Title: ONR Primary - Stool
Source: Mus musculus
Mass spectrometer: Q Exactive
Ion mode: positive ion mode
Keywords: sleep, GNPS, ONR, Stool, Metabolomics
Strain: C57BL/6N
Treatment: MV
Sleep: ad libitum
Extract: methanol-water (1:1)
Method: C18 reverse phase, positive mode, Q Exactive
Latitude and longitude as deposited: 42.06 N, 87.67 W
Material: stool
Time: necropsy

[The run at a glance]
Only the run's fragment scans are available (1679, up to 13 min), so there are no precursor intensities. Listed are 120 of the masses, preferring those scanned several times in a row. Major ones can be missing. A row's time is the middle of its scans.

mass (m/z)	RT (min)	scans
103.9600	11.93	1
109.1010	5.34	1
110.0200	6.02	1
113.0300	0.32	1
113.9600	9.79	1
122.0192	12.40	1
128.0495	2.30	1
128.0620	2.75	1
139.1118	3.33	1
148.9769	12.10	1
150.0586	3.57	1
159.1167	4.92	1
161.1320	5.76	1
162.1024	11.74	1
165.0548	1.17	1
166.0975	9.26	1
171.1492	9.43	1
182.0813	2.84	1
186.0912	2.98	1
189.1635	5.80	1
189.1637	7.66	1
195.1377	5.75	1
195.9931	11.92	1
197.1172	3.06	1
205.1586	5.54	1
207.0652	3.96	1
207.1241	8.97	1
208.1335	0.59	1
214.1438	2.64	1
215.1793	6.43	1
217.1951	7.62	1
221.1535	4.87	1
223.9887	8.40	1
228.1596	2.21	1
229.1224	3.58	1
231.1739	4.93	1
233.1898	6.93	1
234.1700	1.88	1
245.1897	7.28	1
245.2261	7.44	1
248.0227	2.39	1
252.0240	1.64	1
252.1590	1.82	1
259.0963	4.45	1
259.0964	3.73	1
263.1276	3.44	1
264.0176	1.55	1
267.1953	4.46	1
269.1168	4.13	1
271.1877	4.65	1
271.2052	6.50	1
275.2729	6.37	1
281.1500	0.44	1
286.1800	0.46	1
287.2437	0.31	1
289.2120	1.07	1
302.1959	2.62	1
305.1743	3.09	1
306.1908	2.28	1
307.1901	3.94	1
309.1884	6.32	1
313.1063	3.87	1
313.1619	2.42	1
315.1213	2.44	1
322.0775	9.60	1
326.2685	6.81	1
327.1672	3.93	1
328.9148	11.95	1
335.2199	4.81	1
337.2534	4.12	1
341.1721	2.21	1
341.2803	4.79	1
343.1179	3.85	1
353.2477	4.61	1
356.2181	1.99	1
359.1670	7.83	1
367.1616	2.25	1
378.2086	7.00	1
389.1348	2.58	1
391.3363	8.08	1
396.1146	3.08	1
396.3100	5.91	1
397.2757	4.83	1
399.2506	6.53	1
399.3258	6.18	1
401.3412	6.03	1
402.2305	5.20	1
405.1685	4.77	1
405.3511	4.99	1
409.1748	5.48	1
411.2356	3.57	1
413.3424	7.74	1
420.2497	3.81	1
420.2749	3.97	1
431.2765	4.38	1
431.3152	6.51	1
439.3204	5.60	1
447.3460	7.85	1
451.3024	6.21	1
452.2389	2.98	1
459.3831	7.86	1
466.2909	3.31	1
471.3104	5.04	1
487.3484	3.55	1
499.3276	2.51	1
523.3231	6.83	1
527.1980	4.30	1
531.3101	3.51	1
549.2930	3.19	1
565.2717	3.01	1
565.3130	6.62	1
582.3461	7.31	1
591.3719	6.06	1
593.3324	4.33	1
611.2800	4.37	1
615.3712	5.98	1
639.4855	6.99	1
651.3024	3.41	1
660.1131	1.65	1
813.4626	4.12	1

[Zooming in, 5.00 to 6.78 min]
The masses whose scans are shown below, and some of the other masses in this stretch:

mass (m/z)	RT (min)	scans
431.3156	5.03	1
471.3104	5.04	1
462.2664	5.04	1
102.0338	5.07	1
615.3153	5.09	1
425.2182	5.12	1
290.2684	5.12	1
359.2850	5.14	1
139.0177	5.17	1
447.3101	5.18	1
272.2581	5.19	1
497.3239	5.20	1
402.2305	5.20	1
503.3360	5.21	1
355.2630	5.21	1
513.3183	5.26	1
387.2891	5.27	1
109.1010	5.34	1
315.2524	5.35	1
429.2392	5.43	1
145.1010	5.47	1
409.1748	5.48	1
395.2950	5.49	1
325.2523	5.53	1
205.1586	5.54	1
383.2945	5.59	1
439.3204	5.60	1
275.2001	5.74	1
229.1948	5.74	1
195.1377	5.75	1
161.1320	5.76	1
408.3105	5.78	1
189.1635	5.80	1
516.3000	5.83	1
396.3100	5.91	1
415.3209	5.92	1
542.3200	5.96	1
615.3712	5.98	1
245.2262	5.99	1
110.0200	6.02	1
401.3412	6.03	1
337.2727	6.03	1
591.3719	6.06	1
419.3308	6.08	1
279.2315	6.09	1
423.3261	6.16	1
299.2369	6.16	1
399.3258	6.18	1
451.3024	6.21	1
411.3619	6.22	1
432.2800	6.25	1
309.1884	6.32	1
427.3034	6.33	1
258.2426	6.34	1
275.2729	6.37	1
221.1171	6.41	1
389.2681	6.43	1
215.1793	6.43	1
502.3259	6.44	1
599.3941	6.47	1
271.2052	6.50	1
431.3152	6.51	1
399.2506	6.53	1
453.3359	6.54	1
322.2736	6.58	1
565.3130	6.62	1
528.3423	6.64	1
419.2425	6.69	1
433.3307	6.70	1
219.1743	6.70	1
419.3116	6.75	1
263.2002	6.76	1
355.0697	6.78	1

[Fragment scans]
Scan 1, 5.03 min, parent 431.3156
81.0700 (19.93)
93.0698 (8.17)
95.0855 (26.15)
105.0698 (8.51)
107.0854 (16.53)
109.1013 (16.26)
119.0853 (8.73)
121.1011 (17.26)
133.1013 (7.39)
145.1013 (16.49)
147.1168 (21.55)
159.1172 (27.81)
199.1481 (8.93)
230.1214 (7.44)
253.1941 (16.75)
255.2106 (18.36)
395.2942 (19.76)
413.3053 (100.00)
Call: Likely CC(CCCC(CO)C(=O)O)C1CCC2C3C(O)CC4CC(O)CCC4(C)C3CC(O)C12C or a close isomer (C27H46O6, [M+H-2H2O]+). Confidence 0.87.
Candidates for C27H46O6 [M+H-2H2O]+, with the chance of each:
- CC(CCCC(CO)C(=O)O)C1CCC2C3C(O)CC4CC(O)CCC4(C)C3CC(O)C12C: 31%
- CC(CCC(O)C(C)C(=O)O)C1CCC2C3C(O)CC4CC(O)CCC4(C)C3CC(O)C12C: 7%
- CC(CC(O)CC(C)C1CCC2C3C(O)CC4CC(O)CCC4(C)C3CC(O)C12C)C(=O)O: 4%
- other: 58%
Annotated peaks:
- 413.3053 = C27H41O3+
- 395.2942 = C27H39O2+
- 255.2106 = C19H27+
- 253.1941 = C19H25+
- 199.1481 = C15H19+
- 159.1172 = C12H15+
- 147.1168 = C11H15+
- 145.1013 = C11H13+
- 133.1013 = C10H13+
- 121.1011 = C9H13+
- 119.0853 = C9H11+
- 109.1013 = C8H13+
- 107.0854 = C8H11+
- 105.0698 = C8H9+
- 95.0855 = C7H11+
- 93.0698 = C7H9+
- 81.0700 = C6H9+

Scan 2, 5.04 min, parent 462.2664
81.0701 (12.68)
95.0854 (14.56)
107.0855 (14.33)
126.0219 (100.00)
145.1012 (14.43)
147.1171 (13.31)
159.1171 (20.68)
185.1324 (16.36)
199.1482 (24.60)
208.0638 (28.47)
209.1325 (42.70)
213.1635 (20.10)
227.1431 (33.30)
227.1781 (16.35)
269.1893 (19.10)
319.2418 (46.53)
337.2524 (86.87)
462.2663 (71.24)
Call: Ion formula probably C26H40NO4S+. Confidence 0.64.
Annotated peaks:
- 462.2663 = C26H40NO4S+ (precursor)
- 337.2524 = C24H33O+
- 319.2418 = C24H31+
- 269.1893 = C19H25O+
- 227.1431 = C16H19O+
- 213.1635 = C16H21+
- 209.1325 = C16H17+
- 208.0638 = C7H14NO4S+
- 199.1482 = C15H19+
- 185.1324 = C14H17+
- 159.1171 = C12H15+
- 147.1171 = C11H15+
- 145.1012 = C11H13+
- 126.0219 = C2H8NO3S+
- 107.0855 = C8H11+
- 95.0854 = C7H11+
- 81.0701 = C6H9+

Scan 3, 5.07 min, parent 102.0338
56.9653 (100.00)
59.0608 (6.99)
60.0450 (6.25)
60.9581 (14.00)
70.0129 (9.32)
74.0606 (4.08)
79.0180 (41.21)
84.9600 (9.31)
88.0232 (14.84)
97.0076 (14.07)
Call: No confident formula. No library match.

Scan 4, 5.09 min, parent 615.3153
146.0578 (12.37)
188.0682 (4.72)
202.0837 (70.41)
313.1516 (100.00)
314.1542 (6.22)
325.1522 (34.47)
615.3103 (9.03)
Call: [M+Na]+ of C33H44N4O6, probably Urobilinogen, CCC1=C(C)C(Cc2[nH]c(Cc3[nH]c(CC4NC(=O)C(C)=C4CC)c(C)c3CCC(=O)O)c(CCC(=O)O)c2C)NC1=O. Confidence 0.74. Likely class: Tetrapyrroles and derivatives.
Candidates for C33H44N4O6 [M+Na]+, with the chance of each:
- Urobilinogen, CCC1=C(C)C(Cc2[nH]c(Cc3[nH]c(CC4NC(=O)C(C)=C4CC)c(C)c3CCC(=O)O)c(CCC(=O)O)c2C)NC1=O: 74%
- CCC1=C(C)C(Cc2[nH]c(Cc3[nH]c(CC4NC(=O)C(CC)=C4C)c(C)c3CCC(=O)O)c(CCC(=O)O)c2C)NC1=O: 8%
- other: 18%
Annotated peaks:
- 615.3103 = C33H44N4NaO6+ (precursor)
- 202.0837 = C10H13NNaO2+
- 188.0682 = C9H11NNaO2+
- 146.0578 = C7H9NNaO+

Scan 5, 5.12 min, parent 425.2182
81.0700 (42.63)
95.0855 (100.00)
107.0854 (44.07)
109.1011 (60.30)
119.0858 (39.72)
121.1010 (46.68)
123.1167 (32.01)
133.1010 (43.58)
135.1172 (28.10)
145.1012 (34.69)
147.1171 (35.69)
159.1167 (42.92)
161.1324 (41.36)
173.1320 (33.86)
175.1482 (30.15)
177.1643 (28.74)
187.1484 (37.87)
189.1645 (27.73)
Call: Ion formula probably C22H33O8+. This scan alone may not settle the call. Confidence 0.62.
Annotated peaks:
- 189.1645 = C14H21+
- 187.1484 = C14H19+
- 177.1643 = C13H21+
- 175.1482 = C13H19+
- 173.1320 = C13H17+
- 161.1324 = C12H17+
- 159.1167 = C12H15+
- 147.1171 = C11H15+
- 145.1012 = C11H13+
- 135.1172 = C10H15+
- 133.1010 = C10H13+
- 123.1167 = C9H15+
- 121.1010 = C9H13+
- 119.0858 = C9H11+
- 109.1011 = C8H13+
- 107.0854 = C8H11+
- 95.0855 = C7H11+
- 81.0700 = C6H9+

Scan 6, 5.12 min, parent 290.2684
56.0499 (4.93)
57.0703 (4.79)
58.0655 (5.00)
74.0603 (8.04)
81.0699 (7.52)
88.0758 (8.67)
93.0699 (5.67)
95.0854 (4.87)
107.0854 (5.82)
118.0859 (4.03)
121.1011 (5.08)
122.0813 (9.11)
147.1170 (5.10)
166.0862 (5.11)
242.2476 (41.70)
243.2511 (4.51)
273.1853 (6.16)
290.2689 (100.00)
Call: Likely formula C16H35NO3 ([M+H]+, ion C16H36NO3+). Confidence 0.82.
Candidates for C16H35NO3 [M+H]+, with the chance of each:
- N,N-bis(2-hydroxyethyl)dodecan-1-amine oxide, CCCCCCCCCCCC[N+]([O-])(CCO)CCO: 49%
- other: 51%
Annotated peaks:
- 290.2689 = C16H36NO3+ (precursor)
- 242.2476 = C15H32NO+
- 147.1170 = C11H15+
- 122.0813 = C4H12NO3+
- 121.1011 = C9H13+
- 118.0859 = C5H12NO2+
- 107.0854 = C8H11+
- 95.0854 = C7H11+
- 93.0699 = C7H9+
- 88.0758 = C4H10NO+
- 81.0699 = C6H9+
- 74.0603 = C3H8NO+
- 58.0655 = C3H8N+
- 57.0703 = C4H9+
- 56.0499 = C3H6N+

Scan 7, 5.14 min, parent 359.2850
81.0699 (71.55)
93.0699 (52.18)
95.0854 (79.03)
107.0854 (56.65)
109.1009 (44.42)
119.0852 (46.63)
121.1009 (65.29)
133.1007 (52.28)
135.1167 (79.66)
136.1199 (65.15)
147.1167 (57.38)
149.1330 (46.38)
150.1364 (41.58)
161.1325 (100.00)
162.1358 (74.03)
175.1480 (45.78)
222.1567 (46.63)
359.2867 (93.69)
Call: Small ions: 149.1330 C11H17+, 147.1167 C11H15+, 135.1167 C10H15+, 133.1007 C10H13+, 121.1009 C9H13+, 119.0852 C9H11+, 109.1009 C8H13+, 107.0854 C8H11+, 95.0854 C7H11+, 93.0699 C7H9+, 81.0699 C6H9+. No confident formula. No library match.

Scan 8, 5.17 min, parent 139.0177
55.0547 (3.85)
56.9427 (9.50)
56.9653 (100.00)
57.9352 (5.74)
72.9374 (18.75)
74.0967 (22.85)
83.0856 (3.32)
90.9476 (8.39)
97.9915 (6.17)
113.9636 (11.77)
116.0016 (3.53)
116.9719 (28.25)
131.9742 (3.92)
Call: Reads as inorganic or metal-containing ion. Confidence 0.80.

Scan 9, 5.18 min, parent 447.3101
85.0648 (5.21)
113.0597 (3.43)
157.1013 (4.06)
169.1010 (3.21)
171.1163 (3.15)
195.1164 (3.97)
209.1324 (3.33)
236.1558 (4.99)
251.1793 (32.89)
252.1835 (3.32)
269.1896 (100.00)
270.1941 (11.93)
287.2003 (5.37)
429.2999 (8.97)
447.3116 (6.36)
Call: Likely formula C27H42O5 ([M+H]+, ion C27H43O5+). Confidence 0.85.
Annotated peaks:
- 447.3116 = C27H43O5+ (precursor)
- 429.2999 = C27H41O4+
- 287.2003 = C19H27O2+
- 269.1896 = C19H25O+
- 157.1013 = C12H13+
- 85.0648 = C5H9O+

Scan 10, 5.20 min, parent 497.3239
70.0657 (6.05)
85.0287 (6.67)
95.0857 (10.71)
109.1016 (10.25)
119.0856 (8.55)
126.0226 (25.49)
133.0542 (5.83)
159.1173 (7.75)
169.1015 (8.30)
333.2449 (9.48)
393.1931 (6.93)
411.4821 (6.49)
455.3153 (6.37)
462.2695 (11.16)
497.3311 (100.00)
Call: Mass differences fit C2H2O to 455.3153. Small ions: 169.1015 C13H13+, 159.1173 C12H15+, 119.0856 C9H11+, 109.1016 C8H13+, 95.0857 C7H11+, 85.0287 C4H5O2+, 70.0657 C4H8N+. Possible markers: 70.0657 (proline immonium). No confident formula. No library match.

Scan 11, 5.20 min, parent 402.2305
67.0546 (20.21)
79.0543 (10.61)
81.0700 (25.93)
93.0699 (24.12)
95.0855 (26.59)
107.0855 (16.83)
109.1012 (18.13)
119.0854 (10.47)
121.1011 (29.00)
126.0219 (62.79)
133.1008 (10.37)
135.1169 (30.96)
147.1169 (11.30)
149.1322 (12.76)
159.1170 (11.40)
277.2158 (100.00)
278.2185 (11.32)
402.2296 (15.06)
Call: Tentatively the lipid FA 18:3;O amide of taurine (C20H35NO5S, [M+H]+). Confidence 0.62.
Annotated peaks:
- 402.2296 = C20H36NO5S+ (precursor)
- 277.2158 = C18H29O2+
- 159.1170 = C12H15+
- 149.1322 = C11H17+
- 147.1169 = C11H15+
- 135.1169 = C10H15+
- 133.1008 = C10H13+
- 126.0219 = C2H8NO3S+
- 121.1011 = C9H13+
- 119.0854 = C9H11+
- 109.1012 = C8H13+
- 107.0855 = C8H11+
- 95.0855 = C7H11+
- 93.0699 = C7H9+
- 81.0700 = C6H9+
- 79.0543 = C6H7+
- 67.0546 = C5H7+

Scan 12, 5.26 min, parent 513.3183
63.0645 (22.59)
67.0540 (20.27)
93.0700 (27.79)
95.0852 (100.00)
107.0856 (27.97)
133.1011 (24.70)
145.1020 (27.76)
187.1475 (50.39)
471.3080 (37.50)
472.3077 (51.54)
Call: Likely formula C29H46O6 ([M+Na]+, ion C29H46NaO6+). This scan alone may not settle the call. Confidence 0.92.
Candidates for C29H46O6 [M+Na]+, with the chance of each:
- C=C(C)C(CC(O)C(C)(O)C1CCC2C3=CC(=O)C4CC(O)C(O)CC4(C)C3CCC21C)C(C)O: 13%
- other: 87%
Annotated peaks:
- 471.3080 = C27H44NaO5+
- 187.1475 = C14H19+
- 145.1020 = C11H13+
- 133.1011 = C10H13+
- 107.0856 = C8H11+
- 95.0852 = C7H11+
- 93.0700 = C7H9+
- 67.0540 = C5H7+

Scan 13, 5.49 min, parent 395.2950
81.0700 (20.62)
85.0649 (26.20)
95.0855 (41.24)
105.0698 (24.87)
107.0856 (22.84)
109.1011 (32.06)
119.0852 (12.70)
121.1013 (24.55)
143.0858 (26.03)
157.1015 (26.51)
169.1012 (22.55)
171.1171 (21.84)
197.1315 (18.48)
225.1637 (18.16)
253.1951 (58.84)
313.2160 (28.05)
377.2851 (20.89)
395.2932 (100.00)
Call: The ion is C27H39O2+. This scan alone may not settle the call. Confidence 0.94.
Annotated peaks:
- 395.2932 = C27H39O2+ (precursor)
- 377.2851 = C27H37O+
- 313.2160 = C21H29O2+
- 253.1951 = C19H25+
- 225.1637 = C17H21+
- 171.1171 = C13H15+
- 169.1012 = C13H13+
- 157.1015 = C12H13+
- 143.0858 = C11H11+
- 121.1013 = C9H13+
- 119.0852 = C9H11+
- 109.1011 = C8H13+
- 107.0856 = C8H11+
- 105.0698 = C8H9+
- 95.0855 = C7H11+
- 85.0649 = C5H9O+
- 81.0700 = C6H9+

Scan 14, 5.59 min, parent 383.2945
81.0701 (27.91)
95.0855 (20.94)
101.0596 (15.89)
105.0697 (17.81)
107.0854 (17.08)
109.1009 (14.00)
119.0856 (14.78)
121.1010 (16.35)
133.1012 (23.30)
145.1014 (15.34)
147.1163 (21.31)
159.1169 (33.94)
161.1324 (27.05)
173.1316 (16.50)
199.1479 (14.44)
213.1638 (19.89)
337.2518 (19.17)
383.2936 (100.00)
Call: Likely formula C26H42O4 ([M+H-2H2O]+, ion C26H39O2+). Confidence 0.88.
Candidates for C26H42O4 [M+H-2H2O]+, with the chance of each:
- CCOC(=O)CCC(C)C1CCC2C3C(O)CC4=CC(O)CCC4(C)C3CCC12C (in silico): 15%
- other: 85%
Annotated peaks:
- 383.2936 = C26H39O2+ (precursor)
- 337.2518 = C24H33O+
- 213.1638 = C16H21+
- 199.1479 = C15H19+
- 173.1316 = C13H17+
- 161.1324 = C12H17+
- 159.1169 = C12H15+
- 147.1163 = C11H15+
- 145.1014 = C11H13+
- 133.1012 = C10H13+
- 121.1010 = C9H13+
- 119.0856 = C9H11+
- 109.1009 = C8H13+
- 107.0854 = C8H11+
- 105.0697 = C8H9+
- 101.0596 = C5H9O2+
- 95.0855 = C7H11+
- 81.0701 = C6H9+

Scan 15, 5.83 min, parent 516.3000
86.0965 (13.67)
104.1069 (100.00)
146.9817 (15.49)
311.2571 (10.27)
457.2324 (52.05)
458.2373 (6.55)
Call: Small ions: 104.1069 C5H14NO+, 86.0965 C5H12N+. Possible markers: 104.1069 (choline). No confident formula. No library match.

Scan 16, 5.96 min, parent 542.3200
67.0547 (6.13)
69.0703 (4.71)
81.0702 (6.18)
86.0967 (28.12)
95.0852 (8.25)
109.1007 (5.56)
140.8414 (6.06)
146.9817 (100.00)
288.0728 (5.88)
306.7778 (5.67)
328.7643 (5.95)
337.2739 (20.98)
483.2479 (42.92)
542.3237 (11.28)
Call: Probably LPC 18:2, C26H50NO7P, as [M+Na]+. Confidence 0.81.
Annotated peaks:
- 542.3237 = C26H50NNaO7P+ (precursor)
- 483.2479 = C23H41NaO7P+
- 337.2739 = C21H37O3+
- 146.9817 = C2H5NaO4P+
- 109.1007 = C8H13+
- 95.0852 = C7H11+
- 86.0967 = C5H12N+
- 81.0702 = C6H9+
- 69.0703 = C5H9+
- 67.0547 = C5H7+

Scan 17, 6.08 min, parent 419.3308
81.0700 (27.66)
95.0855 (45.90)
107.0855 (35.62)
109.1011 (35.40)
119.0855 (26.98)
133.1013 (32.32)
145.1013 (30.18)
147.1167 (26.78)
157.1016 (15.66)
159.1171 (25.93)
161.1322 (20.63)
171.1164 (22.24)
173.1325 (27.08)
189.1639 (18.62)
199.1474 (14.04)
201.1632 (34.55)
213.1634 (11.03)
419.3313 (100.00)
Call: Ion formula probably C30H43O+. Confidence 0.76.
Annotated peaks:
- 419.3313 = C30H43O+ (precursor)
- 213.1634 = C16H21+
- 201.1632 = C15H21+
- 199.1474 = C15H19+
- 189.1639 = C14H21+
- 173.1325 = C13H17+
- 171.1164 = C13H15+
- 161.1322 = C12H17+
- 159.1171 = C12H15+
- 157.1016 = C12H13+
- 147.1167 = C11H15+
- 145.1013 = C11H13+
- 133.1013 = C10H13+
- 119.0855 = C9H11+
- 109.1011 = C8H13+
- 107.0855 = C8H11+
- 95.0855 = C7H11+
- 81.0700 = C6H9+

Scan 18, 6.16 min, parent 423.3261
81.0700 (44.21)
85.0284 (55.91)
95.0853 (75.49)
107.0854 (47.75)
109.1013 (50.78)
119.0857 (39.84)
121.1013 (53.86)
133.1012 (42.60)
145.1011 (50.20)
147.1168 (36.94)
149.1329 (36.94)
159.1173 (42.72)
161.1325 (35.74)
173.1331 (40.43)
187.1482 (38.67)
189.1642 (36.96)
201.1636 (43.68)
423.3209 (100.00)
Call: Small ions: 173.1331 C13H17+, 161.1325 C12H17+, 159.1173 C12H15+, 149.1329 C11H17+, 147.1168 C11H15+, 145.1011 C11H13+, 133.1012 C10H13+, 121.1013 C9H13+, 119.0857 C9H11+, 109.1013 C8H13+, 107.0854 C8H11+, 95.0853 C7H11+, 85.0284 C4H5O2+, 81.0700 C6H9+. No confident formula. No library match.

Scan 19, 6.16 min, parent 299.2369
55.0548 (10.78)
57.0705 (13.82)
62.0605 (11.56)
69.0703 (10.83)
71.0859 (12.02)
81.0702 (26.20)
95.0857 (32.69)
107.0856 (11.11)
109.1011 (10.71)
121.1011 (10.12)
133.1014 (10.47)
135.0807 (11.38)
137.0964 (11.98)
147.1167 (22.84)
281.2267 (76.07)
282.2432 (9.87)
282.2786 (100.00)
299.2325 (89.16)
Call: Mass differences fit H2O to 281.2267. Small ions: 147.1167 C11H15+, 137.0964 C9H13O+, 135.0807 C9H11O+, 133.1014 C10H13+, 121.1011 C9H13+, 109.1011 C8H13+, 107.0856 C8H11+, 95.0857 C7H11+, 81.0702 C6H9+, 71.0859 C5H11+, 69.0703 C5H9+, 62.0605 C2H8NO+, 57.0705 C4H9+, 55.0548 C4H7+. No confident formula. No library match.

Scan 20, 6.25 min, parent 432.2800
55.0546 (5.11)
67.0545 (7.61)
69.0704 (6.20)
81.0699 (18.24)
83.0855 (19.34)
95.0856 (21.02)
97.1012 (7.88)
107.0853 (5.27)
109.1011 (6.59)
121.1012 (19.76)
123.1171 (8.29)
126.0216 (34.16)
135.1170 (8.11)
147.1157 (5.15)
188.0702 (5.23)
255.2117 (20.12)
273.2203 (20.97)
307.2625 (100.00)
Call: Small ions: 135.1170 C10H15+, 123.1171 C9H15+, 121.1012 C9H13+, 109.1011 C8H13+, 107.0853 C8H11+, 97.1012 C7H13+, 95.0856 C7H11+, 83.0855 C6H11+, 81.0699 C6H9+, 69.0704 C5H9+, 67.0545 C5H7+, 55.0546 C4H7+. No confident formula. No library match.

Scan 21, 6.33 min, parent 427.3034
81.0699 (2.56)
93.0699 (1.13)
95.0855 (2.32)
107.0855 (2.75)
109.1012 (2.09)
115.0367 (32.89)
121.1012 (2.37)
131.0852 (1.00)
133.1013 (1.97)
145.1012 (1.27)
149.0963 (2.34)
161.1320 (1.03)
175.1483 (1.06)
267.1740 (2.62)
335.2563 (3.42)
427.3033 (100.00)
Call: Likely formula C22H44O6 ([M+Na]+, ion C22H44NaO6+). This scan alone may not settle the call. Confidence 0.87.
Annotated peaks:
- 427.3033 = C22H44NaO6+ (precursor)
- 335.2563 = C19H36NaO3+
- 149.0963 = C10H13O+
- 133.1013 = C10H13+
- 121.1012 = C9H13+
- 115.0367 = C3H8NaO3+
- 109.1012 = C8H13+
- 107.0855 = C8H11+
- 95.0855 = C7H11+
- 81.0699 = C6H9+

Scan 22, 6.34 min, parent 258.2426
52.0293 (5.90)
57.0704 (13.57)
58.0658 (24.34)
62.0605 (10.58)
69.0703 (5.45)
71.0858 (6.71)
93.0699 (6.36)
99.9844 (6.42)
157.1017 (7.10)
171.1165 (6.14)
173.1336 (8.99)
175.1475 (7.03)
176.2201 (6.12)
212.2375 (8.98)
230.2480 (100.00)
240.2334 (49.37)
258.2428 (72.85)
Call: Likely formula C15H31NO2 ([M+H]+, ion C15H32NO2+). Confidence 0.79.
Annotated peaks:
- 258.2428 = C15H32NO2+ (precursor)
- 230.2480 = C14H32NO+
- 212.2375 = C14H30N+
- 93.0699 = C7H9+
- 71.0858 = C5H11+
- 69.0703 = C5H9+
- 62.0605 = C2H8NO+
- 58.0658 = C3H8N+
- 57.0704 = C4H9+

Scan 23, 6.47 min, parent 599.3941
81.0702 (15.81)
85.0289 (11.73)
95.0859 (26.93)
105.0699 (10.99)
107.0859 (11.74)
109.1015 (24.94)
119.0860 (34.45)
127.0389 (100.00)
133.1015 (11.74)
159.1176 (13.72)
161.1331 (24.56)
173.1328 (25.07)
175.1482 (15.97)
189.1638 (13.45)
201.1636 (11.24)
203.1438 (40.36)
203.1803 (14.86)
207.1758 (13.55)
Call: Likely formula C36H54O7 ([M+H]+, ion C36H55O7+). Confidence 0.70.
Annotated peaks:
- 203.1803 = C15H23+
- 203.1438 = C14H19O+
- 201.1636 = C15H21+
- 189.1638 = C14H21+
- 175.1482 = C13H19+
- 173.1328 = C13H17+
- 161.1331 = C12H17+
- 159.1176 = C12H15+
- 133.1015 = C10H13+
- 127.0389 = C6H7O3+
- 119.0860 = C9H11+
- 109.1015 = C8H13+
- 107.0859 = C8H11+
- 105.0699 = C8H9+
- 95.0859 = C7H11+
- 85.0289 = C4H5O2+
- 81.0702 = C6H9+

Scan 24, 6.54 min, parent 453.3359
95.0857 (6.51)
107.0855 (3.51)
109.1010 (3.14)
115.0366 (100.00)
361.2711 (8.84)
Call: Ion formula probably C30H45O3+.

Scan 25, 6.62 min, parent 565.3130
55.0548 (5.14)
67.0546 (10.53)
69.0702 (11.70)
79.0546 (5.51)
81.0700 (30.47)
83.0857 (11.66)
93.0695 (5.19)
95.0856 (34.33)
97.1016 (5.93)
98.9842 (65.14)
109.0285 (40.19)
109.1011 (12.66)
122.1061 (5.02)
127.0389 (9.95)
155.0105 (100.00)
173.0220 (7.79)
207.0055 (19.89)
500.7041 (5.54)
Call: Ion formula probably C27H50O10P+. Confidence 0.74.
Annotated peaks:
- 207.0055 = C6H8O6P+
- 155.0105 = C3H8O5P+
- 127.0389 = C6H7O3+
- 109.1011 = C8H13+
- 109.0285 = C6H5O2+
- 98.9842 = H4O4P+
- 97.1016 = C7H13+
- 95.0856 = C7H11+
- 93.0695 = C7H9+
- 83.0857 = C6H11+
- 81.0700 = C6H9+
- 79.0546 = C6H7+
- 69.0702 = C5H9+
- 67.0546 = C5H7+
- 55.0548 = C4H7+

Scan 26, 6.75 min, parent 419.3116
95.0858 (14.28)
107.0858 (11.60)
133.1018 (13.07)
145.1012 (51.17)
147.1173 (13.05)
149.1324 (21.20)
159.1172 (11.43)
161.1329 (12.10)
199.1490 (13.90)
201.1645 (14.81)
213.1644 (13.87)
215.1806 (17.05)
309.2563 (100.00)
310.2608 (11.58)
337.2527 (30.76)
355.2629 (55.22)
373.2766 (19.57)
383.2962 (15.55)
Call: Small ions: 161.1329 C12H17+, 159.1172 C12H15+, 149.1324 C11H17+, 147.1173 C11H15+, 145.1012 C11H13+, 133.1018 C10H13+, 107.0858 C8H11+, 95.0858 C7H11+. No confident formula. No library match.

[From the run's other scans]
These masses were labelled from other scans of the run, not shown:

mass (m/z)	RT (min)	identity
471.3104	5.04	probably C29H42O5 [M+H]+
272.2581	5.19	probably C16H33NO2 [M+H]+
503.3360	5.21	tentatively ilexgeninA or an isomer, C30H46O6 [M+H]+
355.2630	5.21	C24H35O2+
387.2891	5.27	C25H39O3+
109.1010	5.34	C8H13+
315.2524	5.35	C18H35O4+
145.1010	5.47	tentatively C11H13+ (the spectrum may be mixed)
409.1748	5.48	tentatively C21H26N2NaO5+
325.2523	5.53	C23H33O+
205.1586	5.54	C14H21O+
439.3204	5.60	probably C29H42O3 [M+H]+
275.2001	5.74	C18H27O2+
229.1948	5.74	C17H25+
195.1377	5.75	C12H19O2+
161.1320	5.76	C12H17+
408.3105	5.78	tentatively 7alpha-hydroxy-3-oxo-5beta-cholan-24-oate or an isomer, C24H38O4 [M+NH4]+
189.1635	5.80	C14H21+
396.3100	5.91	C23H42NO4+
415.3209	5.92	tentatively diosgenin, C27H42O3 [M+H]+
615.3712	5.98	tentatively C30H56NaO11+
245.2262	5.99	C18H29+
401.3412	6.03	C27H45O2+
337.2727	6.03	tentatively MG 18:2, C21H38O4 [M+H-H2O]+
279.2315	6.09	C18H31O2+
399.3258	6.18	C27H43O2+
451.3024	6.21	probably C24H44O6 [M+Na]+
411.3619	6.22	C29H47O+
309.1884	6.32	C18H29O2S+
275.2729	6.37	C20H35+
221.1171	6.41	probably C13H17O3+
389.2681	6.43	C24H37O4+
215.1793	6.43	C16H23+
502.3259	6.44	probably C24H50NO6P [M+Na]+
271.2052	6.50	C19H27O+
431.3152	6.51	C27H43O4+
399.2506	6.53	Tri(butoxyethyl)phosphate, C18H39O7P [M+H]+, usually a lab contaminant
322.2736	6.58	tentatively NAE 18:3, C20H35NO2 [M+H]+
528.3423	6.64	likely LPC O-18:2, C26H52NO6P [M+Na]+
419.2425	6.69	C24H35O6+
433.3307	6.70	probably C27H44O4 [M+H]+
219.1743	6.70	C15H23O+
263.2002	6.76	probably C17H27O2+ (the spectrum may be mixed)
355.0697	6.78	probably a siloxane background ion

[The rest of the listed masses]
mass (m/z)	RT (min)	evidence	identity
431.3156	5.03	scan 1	likely CC(CCCC(CO)C(=O)O)C1CCC2C3C(O)CC4CC(O)CCC4(C)C3CC(O)C12C or an isomer, C27H46O6 [M+H-2H2O]+
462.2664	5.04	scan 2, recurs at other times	tentatively C26H40NO4S+ (perhaps background, or a peak's tail)
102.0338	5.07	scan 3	no label
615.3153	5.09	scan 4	likely Urobilinogen, C33H44N4O6 [M+Na]+
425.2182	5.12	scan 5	tentatively C22H33O8+
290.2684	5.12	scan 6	probably C16H35NO3 [M+H]+
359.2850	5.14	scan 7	no label
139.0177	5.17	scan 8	probably an inorganic or metal-containing ion
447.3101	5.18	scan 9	probably C27H42O5 [M+H]+
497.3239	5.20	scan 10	no label
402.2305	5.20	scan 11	tentatively FA 18:3;O amide of taurine, C20H35NO5S [M+H]+
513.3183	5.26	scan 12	probably C29H46O6 [M+Na]+
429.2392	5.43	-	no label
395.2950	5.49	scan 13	probably C27H39O2+
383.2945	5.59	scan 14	probably C26H42O4 [M+H-2H2O]+
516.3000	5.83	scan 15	no label
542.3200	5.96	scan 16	likely LPC 18:2, C26H50NO7P [M+Na]+
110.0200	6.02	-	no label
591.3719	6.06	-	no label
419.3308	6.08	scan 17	tentatively C30H43O+
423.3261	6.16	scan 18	no label
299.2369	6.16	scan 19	no label
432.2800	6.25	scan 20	no label
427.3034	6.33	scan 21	probably C22H44O6 [M+Na]+
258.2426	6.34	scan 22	probably C15H31NO2 [M+H]+
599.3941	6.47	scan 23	probably C36H54O7 [M+H]+
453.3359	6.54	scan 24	tentatively C30H45O3+
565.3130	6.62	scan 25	tentatively C27H50O10P+
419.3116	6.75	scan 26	no label